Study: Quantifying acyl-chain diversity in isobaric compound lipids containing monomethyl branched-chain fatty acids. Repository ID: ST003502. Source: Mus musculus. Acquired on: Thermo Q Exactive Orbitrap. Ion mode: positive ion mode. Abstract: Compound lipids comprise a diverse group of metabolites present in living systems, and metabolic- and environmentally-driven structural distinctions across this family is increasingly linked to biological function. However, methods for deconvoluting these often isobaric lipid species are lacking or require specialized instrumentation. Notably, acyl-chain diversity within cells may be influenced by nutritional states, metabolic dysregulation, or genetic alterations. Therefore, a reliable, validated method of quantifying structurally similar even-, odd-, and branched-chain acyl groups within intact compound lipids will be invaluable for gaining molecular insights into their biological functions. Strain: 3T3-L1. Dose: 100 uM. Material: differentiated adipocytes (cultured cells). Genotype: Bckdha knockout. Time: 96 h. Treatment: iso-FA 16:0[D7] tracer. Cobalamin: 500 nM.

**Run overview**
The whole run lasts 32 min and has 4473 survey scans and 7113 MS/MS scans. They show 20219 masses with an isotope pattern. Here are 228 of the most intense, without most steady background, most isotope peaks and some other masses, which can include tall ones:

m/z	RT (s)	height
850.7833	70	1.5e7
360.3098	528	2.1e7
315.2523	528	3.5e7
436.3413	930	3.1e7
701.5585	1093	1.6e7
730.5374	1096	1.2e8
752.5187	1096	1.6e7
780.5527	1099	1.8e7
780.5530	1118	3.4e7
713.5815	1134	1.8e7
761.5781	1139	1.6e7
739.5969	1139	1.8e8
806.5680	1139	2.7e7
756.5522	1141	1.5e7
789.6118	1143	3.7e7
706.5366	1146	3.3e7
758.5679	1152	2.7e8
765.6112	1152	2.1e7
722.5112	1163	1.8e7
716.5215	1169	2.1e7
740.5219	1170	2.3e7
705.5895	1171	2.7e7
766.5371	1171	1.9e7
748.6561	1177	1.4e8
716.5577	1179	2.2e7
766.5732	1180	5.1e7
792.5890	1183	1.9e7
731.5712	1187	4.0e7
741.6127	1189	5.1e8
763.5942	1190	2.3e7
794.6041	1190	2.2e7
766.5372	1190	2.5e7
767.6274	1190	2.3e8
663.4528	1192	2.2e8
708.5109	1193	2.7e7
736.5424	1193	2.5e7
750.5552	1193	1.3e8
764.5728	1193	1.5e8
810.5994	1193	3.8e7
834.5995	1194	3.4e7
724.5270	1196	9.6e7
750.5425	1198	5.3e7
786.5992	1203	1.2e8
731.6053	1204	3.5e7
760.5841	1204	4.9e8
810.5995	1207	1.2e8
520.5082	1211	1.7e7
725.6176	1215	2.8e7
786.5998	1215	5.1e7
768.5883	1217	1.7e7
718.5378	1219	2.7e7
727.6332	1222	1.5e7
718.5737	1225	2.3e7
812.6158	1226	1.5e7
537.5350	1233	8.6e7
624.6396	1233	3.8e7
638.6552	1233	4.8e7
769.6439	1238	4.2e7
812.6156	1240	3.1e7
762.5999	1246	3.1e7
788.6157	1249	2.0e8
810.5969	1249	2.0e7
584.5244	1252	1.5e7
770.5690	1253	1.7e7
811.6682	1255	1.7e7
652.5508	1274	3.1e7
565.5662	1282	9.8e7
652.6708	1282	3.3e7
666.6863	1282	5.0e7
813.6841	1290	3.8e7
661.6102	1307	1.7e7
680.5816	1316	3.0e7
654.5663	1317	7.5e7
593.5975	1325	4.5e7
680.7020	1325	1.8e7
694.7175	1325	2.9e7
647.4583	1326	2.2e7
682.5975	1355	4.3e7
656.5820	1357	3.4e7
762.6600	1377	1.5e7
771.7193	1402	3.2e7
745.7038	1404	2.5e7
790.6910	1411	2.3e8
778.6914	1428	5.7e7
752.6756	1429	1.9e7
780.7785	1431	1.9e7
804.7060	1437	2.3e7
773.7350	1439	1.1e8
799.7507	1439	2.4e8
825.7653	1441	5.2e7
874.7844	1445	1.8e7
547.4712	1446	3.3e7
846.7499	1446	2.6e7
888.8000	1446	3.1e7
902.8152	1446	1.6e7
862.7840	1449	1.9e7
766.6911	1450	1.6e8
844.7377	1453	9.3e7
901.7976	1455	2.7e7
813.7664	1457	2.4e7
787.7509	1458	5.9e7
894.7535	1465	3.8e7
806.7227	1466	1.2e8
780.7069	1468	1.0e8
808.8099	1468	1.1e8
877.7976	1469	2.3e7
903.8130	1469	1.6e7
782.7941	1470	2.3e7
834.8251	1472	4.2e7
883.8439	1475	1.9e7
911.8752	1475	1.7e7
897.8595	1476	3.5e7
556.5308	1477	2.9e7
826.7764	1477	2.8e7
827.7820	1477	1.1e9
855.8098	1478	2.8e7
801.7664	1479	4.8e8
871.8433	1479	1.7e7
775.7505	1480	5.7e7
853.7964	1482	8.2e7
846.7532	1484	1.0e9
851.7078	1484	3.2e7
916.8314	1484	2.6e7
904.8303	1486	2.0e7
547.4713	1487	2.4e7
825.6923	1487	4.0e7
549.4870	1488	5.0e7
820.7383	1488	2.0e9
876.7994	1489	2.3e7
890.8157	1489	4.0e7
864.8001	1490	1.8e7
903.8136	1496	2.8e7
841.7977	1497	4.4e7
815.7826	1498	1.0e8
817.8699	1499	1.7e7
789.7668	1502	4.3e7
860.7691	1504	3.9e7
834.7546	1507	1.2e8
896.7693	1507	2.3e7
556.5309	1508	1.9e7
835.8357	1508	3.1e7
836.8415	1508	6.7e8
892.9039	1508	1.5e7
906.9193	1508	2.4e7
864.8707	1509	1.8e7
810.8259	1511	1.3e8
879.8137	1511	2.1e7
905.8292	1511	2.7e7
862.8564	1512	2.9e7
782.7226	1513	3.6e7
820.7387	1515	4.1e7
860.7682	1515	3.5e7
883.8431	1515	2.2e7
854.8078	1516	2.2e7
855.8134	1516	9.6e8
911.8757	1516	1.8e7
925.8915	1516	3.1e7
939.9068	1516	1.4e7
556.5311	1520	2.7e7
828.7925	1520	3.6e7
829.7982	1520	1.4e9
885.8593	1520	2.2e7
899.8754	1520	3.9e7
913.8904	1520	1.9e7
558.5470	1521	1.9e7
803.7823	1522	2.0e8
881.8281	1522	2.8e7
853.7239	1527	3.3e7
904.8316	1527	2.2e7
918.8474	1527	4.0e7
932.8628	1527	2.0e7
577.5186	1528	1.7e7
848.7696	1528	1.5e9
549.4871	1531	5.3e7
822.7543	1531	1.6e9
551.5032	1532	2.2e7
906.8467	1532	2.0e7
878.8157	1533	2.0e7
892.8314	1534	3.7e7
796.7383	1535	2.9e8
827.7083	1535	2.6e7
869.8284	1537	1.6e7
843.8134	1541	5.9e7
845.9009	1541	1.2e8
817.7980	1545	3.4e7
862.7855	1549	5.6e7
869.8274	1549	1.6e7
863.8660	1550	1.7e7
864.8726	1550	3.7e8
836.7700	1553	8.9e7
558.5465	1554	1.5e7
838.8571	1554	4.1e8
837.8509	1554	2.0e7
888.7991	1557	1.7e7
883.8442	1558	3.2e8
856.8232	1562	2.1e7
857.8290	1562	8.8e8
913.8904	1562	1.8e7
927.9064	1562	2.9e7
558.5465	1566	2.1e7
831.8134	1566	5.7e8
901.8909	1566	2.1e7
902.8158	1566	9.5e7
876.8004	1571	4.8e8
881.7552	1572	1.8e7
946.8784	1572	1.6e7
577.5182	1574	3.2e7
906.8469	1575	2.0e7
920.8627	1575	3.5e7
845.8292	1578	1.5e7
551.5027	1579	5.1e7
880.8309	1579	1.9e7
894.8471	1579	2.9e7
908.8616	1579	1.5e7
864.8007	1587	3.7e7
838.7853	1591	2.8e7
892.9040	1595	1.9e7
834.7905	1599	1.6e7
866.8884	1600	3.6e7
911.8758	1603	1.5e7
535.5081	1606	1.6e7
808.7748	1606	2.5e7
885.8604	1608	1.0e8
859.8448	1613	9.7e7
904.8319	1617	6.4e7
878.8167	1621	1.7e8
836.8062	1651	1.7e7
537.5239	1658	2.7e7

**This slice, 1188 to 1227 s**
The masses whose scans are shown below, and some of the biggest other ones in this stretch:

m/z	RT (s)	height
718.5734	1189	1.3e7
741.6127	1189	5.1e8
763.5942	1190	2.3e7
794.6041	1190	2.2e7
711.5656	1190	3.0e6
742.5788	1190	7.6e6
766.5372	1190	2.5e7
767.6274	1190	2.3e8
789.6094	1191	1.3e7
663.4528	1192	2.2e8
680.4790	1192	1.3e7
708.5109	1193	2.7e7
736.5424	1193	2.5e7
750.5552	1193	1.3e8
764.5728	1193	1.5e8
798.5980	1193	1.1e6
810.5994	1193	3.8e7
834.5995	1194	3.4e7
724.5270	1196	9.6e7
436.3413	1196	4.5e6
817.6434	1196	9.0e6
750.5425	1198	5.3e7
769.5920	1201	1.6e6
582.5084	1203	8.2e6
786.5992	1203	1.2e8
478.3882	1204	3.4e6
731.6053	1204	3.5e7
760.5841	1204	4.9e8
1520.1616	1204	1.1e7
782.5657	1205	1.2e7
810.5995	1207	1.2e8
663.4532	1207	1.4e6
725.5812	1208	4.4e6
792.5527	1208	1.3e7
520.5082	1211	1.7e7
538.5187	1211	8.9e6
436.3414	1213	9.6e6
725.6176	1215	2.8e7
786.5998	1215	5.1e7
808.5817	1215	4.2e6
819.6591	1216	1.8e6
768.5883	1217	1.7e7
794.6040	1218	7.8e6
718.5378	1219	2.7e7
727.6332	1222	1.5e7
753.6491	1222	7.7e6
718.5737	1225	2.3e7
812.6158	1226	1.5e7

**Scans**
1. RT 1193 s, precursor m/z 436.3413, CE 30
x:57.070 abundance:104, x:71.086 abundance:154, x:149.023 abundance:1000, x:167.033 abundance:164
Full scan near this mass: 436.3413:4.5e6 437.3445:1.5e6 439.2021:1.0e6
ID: Peaks explained: 167.033 C8H7O4+, 149.023 C8H5O3+, 71.086 C5H11+, 57.070 C4H9+. C26H46NO4+; most likely C26H42O4 as [M+NH4]+. No structure assigned. (p = 0.93).
Candidates for C26H42O4 [M+NH4]+, with the chance of each:
  Dinonyl phthalate, CCCCCCCCCOC(=O)c1ccccc1C(=O)OCCCCCCCCC 0.11
  Octyl decyl phthalate, CCCCCCCCCCOC(=O)c1ccccc1C(=O)OCCCCCCCC 0.05
  1-O-heptyl 2-O-undecyl benzene-1,2-dicarboxylate, CCCCCCCCCCCOC(=O)c1ccccc1C(=O)OCCCCCCC 0.04
  bis(2-ethylheptyl) benzene-1,2-dicarboxylate, CCCCCC(CC)COC(=O)c1ccccc1C(=O)OCC(CC)CCCCC 0.03
  something else 0.77

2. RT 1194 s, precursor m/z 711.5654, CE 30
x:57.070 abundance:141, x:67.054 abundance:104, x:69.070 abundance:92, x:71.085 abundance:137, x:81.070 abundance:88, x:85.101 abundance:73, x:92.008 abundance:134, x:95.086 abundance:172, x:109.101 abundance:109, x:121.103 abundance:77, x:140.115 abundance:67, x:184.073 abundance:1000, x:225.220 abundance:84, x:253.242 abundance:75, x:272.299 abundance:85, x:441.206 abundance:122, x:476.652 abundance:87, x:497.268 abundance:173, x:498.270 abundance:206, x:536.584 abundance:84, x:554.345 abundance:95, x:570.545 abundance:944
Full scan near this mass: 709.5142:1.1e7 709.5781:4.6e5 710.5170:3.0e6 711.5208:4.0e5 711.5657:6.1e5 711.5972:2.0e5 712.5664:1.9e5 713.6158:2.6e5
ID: Neutral losses: C2H8NO4P to 570.545. Small ions: 109.101 C8H13+, 95.086 C7H11+, 71.085 C5H11+, 67.054 C5H7+, 57.070 C4H9+. Formula: undetermined. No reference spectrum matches.

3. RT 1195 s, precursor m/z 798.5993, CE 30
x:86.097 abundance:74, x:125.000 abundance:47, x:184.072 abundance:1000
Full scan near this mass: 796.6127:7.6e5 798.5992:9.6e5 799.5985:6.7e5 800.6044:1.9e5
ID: Best ion formula, uncertain: C43H86NNaO8P+. This ion alone may not settle the call. (p = 0.81)

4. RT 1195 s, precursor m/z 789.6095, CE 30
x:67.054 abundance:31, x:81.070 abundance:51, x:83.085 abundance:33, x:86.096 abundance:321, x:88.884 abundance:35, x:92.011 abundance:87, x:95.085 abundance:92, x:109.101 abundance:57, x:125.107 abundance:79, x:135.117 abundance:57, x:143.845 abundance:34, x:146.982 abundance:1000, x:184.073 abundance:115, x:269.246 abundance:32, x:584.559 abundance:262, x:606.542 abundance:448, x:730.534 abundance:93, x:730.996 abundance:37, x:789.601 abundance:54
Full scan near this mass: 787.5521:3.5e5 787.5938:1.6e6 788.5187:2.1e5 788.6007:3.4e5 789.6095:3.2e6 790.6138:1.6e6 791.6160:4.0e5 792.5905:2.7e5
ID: Best ion formula, uncertain: C43H86N2O8P+. This ion alone may not settle the call. (p = 0.55)

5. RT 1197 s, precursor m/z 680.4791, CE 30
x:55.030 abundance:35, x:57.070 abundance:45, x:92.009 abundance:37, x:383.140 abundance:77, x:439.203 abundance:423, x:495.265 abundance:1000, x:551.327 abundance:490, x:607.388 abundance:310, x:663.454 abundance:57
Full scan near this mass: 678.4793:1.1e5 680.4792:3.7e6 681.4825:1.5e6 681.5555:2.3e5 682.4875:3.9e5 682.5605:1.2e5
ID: Fragment formulas: 551.327 C34H48O4P+, 495.265 C30H40O4P+, 439.203 C26H32O4P+. [M+NH4]+ of C42H63O4P, probably Tris(2,4-di-tert-butylphenyl)phosphate, CC(C)(C)c1ccc(OP(=O)(Oc2ccc(C(C)(C)C)cc2C(C)(C)C)Oc2ccc(C(C)(C)C)cc2C(C)(C)C)c(C(C)(C)C)c1. (p = 0.83).
Candidates for C42H63O4P [M+NH4]+, with the chance of each:
  Tris(2,4-di-tert-butylphenyl)phosphate, CC(C)(C)c1ccc(OP(=O)(Oc2ccc(C(C)(C)C)cc2C(C)(C)C)Oc2ccc(C(C)(C)C)cc2C(C)(C)C)c(C(C)(C)C)c1 0.83
  something else 0.17

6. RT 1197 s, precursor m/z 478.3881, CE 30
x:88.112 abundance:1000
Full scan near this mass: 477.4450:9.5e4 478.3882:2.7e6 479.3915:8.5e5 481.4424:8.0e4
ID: Best ion formula, uncertain: C29H52NO4+. (p = 0.89)

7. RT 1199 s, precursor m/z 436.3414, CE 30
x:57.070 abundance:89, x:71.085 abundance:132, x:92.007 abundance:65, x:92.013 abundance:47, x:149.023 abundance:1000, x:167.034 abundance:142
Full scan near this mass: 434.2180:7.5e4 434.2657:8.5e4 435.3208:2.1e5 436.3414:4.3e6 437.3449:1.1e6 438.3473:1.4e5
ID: Fragments: 167.034 C8H7O4+, 149.023 C8H5O3+, 71.085 C5H11+. C26H46NO4+; most likely C26H42O4 as [M+NH4]+. No structure assigned. (p = 0.93).
Candidates for C26H42O4 [M+NH4]+, with the chance of each:
  Dinonyl phthalate, CCCCCCCCCOC(=O)c1ccccc1C(=O)OCCCCCCCCC 0.11
  Octyl decyl phthalate, CCCCCCCCCCOC(=O)c1ccccc1C(=O)OCCCCCCCC 0.05
  1-O-heptyl 2-O-undecyl benzene-1,2-dicarboxylate, CCCCCCCCCCCOC(=O)c1ccccc1C(=O)OCCCCCCC 0.04
  bis(2-ethylheptyl) benzene-1,2-dicarboxylate, CCCCCC(CC)COC(=O)c1ccccc1C(=O)OCC(CC)CCCCC 0.03
  something else 0.77

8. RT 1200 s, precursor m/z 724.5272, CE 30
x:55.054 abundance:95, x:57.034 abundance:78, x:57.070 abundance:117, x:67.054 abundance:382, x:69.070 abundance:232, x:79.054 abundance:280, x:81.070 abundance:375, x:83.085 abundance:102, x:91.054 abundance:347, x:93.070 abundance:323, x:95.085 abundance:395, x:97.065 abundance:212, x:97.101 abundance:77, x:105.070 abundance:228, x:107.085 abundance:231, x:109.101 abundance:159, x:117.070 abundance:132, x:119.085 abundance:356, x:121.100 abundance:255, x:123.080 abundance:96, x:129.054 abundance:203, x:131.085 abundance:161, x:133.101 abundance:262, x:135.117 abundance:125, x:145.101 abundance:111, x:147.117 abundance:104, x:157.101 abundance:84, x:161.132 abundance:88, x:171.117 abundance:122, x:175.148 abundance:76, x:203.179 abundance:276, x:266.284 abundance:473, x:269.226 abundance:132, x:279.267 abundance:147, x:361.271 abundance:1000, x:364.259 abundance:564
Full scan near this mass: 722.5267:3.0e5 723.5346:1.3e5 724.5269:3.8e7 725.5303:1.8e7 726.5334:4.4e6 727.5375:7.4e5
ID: Peaks explained: 364.259 C18H39NO4P+, 266.284 C18H36N+, 95.085 C7H11+. Composition C41H75NO7P+; not identified further. (p = 1.00)

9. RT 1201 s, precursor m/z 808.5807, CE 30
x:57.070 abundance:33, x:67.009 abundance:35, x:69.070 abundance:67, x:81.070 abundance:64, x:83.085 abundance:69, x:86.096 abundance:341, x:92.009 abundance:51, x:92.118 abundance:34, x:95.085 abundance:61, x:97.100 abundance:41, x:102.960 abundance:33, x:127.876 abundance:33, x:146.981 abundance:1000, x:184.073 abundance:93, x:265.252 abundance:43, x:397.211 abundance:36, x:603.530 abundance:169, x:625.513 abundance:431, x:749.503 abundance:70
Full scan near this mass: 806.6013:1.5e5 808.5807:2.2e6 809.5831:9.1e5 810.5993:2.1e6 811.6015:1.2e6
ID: Fragments: 603.530 C37H72NaO4+, 146.981 C2H5NaO4P+, 86.096 C5H12N+, 83.085 C6H11+. C44H84NNaO8P+; most likely C44H84NO8P as [M+Na]+. No structure assigned. (p = 0.71)

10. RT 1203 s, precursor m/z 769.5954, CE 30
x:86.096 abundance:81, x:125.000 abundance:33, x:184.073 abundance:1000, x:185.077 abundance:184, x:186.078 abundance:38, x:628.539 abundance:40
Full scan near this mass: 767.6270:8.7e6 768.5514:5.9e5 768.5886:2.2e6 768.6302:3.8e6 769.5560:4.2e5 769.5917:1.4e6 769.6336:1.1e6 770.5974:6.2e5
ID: Probably PC O-36:4, C44H82NO7P, as [M+H]+. What was isolated is the M+1 isotope of that ion. (p = 0.81) The spectrum may be mixed.

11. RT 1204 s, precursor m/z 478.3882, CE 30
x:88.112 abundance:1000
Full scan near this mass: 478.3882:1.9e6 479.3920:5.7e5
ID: Best ion formula, uncertain: C29H52NO4+. (p = 0.74)

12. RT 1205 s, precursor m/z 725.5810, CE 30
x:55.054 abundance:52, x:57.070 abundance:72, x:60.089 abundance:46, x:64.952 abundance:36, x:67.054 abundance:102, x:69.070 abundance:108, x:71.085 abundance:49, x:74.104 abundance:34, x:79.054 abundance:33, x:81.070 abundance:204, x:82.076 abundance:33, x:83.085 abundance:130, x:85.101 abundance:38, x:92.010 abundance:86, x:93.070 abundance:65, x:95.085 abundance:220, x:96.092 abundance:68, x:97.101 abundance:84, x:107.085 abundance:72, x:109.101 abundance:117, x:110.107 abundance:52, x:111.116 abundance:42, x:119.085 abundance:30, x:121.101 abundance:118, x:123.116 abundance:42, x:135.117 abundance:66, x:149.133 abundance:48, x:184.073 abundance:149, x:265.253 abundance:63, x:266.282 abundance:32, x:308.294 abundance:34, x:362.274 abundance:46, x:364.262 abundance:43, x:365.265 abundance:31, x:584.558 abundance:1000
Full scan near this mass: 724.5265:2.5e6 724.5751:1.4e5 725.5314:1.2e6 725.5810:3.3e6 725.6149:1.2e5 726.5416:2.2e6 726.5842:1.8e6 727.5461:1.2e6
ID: Small ions: 121.101 C9H13+, 109.101 C8H13+, 95.085 C7H11+, 83.085 C6H11+, 81.070 C6H9+. Formula candidates: C45H77N2O5+ 0.12. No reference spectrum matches.

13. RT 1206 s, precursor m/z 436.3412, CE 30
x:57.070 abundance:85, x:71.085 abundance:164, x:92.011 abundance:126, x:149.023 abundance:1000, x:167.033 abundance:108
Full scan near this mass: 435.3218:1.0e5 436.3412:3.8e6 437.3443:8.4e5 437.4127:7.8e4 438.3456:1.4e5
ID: C26H46NO4+; most likely C26H42O4 as [M+NH4]+. No structure assigned. (p = 0.92).
Candidates for C26H42O4 [M+NH4]+, with the chance of each:
  Dinonyl phthalate, CCCCCCCCCOC(=O)c1ccccc1C(=O)OCCCCCCCCC 0.11
  Octyl decyl phthalate, CCCCCCCCCCOC(=O)c1ccccc1C(=O)OCCCCCCCC 0.05
  1-O-heptyl 2-O-undecyl benzene-1,2-dicarboxylate, CCCCCCCCCCCOC(=O)c1ccccc1C(=O)OCCCCCCC 0.04
  bis(2-ethylheptyl) benzene-1,2-dicarboxylate, CCCCCC(CC)COC(=O)c1ccccc1C(=O)OCC(CC)CCCCC 0.03
  something else 0.77

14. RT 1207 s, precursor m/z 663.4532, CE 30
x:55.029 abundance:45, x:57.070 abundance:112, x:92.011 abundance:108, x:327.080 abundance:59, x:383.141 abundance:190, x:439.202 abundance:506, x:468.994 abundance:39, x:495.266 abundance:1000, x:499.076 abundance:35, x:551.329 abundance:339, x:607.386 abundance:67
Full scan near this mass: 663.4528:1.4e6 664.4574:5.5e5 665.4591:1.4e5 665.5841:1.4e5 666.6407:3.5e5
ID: Peaks explained: 551.329 C34H48O4P+, 495.266 C30H40O4P+, 439.202 C26H32O4P+, 57.070 C4H9+. [M+H]+ of C42H63O4P, probably Tris(2,4-di-tert-butylphenyl)phosphate, CC(C)(C)c1ccc(OP(=O)(Oc2ccc(C(C)(C)C)cc2C(C)(C)C)Oc2ccc(C(C)(C)C)cc2C(C)(C)C)c(C(C)(C)C)c1. (p = 0.77).
Candidates for C42H63O4P [M+H]+, with the chance of each:
  Tris(2,4-di-tert-butylphenyl)phosphate, CC(C)(C)c1ccc(OP(=O)(Oc2ccc(C(C)(C)C)cc2C(C)(C)C)Oc2ccc(C(C)(C)C)cc2C(C)(C)C)c(C(C)(C)C)c1 0.77
  tris(3,5-ditert-butylphenyl) phosphate, CC(C)(C)c1cc(OP(=O)(Oc2cc(C(C)(C)C)cc(C(C)(C)C)c2)Oc2cc(C(C)(C)C)cc(C(C)(C)C)c2)cc(C(C)(C)C)c1 0.04
  something else 0.19

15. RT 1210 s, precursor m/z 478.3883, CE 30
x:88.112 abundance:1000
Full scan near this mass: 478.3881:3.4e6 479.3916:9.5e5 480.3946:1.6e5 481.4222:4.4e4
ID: Best ion formula, uncertain: C29H52NO4+. (p = 0.83)

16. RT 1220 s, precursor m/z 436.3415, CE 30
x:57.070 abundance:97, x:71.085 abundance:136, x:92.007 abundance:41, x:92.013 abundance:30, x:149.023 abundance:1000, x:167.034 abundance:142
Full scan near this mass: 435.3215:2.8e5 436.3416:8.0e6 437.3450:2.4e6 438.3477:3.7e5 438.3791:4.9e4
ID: Fragments: 167.034 C8H7O4+, 149.023 C8H5O3+, 71.085 C5H11+, 57.070 C4H9+. C26H46NO4+; most likely C26H42O4 as [M+NH4]+. No structure assigned. (p = 0.93).
Candidates for C26H42O4 [M+NH4]+, with the chance of each:
  Dinonyl phthalate, CCCCCCCCCOC(=O)c1ccccc1C(=O)OCCCCCCCCC 0.11
  Octyl decyl phthalate, CCCCCCCCCCOC(=O)c1ccccc1C(=O)OCCCCCCCC 0.05
  1-O-heptyl 2-O-undecyl benzene-1,2-dicarboxylate, CCCCCCCCCCCOC(=O)c1ccccc1C(=O)OCCCCCCC 0.04
  bis(2-ethylheptyl) benzene-1,2-dicarboxylate, CCCCCC(CC)COC(=O)c1ccccc1C(=O)OCC(CC)CCCCC 0.03
  something else 0.77

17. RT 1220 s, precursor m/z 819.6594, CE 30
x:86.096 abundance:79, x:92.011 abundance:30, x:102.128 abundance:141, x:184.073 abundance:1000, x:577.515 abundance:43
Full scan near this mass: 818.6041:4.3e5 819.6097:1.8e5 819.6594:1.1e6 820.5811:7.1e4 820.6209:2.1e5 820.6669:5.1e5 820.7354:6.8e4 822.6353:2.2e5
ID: Assigned ions: 184.073 C5H15NO4P+, 102.128 C6H16N+. C45H92N2O8P+; most likely C45H88NO8P as [M+NH4]+. No structure assigned. (p = 0.72)

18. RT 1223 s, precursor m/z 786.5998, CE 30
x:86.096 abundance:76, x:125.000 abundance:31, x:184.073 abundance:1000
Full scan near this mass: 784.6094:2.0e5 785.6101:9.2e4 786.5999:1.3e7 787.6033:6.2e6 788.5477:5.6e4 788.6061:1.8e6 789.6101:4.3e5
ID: This mass peaks at the same time as that of scan 9, and together they fit one molecule, C44H84NO8P, as [M+Na]+ there and [M+H]+ here. Assigned product ions: 184.073 C5H15NO4P+, 86.096 C5H12N+. Fragments are those of a phosphatidylcholine. Mass fits PC 36:2, C44H84NO8P, as [M+H]+.

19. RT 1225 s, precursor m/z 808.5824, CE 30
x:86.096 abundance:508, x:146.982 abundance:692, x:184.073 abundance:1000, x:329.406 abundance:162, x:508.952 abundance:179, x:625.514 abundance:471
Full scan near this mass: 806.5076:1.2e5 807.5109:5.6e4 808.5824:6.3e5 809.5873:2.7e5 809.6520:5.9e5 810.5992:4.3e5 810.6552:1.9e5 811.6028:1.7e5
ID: Appears at about the same time as scan 18, and the two masses fit one molecule, C44H84NO8P, as [M+H]+ there and [M+Na]+ here. The ion is then C44H84NNaO8P+.

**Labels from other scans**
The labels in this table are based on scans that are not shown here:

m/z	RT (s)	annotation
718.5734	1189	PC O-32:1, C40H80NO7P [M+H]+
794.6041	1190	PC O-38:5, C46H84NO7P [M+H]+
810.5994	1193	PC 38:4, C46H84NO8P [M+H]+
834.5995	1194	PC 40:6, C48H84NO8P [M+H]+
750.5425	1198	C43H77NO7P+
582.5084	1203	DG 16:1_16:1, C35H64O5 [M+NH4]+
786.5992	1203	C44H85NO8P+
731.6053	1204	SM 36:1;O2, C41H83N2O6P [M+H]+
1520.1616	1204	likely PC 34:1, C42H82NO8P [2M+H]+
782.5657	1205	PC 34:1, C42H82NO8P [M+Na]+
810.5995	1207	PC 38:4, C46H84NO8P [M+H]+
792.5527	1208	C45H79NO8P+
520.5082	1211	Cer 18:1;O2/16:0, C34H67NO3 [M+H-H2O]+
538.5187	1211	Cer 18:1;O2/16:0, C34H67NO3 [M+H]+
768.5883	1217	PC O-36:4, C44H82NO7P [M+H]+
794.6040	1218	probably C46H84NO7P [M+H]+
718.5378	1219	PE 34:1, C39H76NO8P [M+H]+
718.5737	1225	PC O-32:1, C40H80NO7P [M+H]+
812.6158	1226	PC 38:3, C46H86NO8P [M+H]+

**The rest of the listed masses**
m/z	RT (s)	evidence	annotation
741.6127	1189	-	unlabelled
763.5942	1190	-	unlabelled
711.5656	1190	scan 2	unlabelled
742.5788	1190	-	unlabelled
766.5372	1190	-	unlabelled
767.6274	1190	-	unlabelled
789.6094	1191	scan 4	tentatively C43H86N2O8P+
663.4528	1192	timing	probably [M+H]+ of the molecule that gives 680.4790 (likely Tris(2,4-di-tert-butylphenyl)phosphate), usually a lab contaminant
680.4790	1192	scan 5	likely Tris(2,4-di-tert-butylphenyl)phosphate, C42H63O4P [M+NH4]+, usually a lab contaminant
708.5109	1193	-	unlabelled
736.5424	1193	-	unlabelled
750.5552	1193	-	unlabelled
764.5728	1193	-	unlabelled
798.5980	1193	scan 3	tentatively C43H86NNaO8P+
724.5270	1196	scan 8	C41H75NO7P+
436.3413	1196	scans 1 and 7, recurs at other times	probably C26H42O4 [M+NH4]+ (perhaps background, or a peak's tail)
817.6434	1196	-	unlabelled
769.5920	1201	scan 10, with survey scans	probably an isotope peak of 768.5887
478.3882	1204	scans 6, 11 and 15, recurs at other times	tentatively C29H52NO4+ (perhaps background, or a peak's tail)
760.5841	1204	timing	probably [M+H]+ of the molecule that gives 782.5657 (PC 34:1)
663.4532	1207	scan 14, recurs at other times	likely Tris(2,4-di-tert-butylphenyl)phosphate, C42H63O4P [M+H]+, usually a lab contaminant (perhaps background, or a peak's tail)
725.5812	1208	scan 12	unlabelled
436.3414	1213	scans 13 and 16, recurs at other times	probably C26H42O4 [M+NH4]+ (perhaps background, or a peak's tail)
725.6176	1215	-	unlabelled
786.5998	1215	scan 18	PC 36:2, C44H84NO8P [M+H]+
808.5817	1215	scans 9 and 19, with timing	probably [M+Na]+ of the molecule that gives 786.5998 (PC 36:2)
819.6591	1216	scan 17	probably C45H88NO8P [M+NH4]+
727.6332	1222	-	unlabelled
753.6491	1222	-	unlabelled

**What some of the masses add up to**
- At 1192 s, 2 masses probably come from one molecule, likely Tris(2,4-di-tert-butylphenyl)phosphate (C42H63O4P), usually a lab contaminant: 680.4790 [M+NH4]+ and 663.4528 [M+H]+.
- At 1205 s, 2 masses probably come from one molecule, PC 34:1 (C42H82NO8P): 782.5657 [M+Na]+ and 760.5841 [M+H]+.
- At 1215 s, 2 masses probably come from one molecule, PC 36:2 (C44H84NO8P): 786.5998 [M+H]+ and 808.5817 [M+Na]+.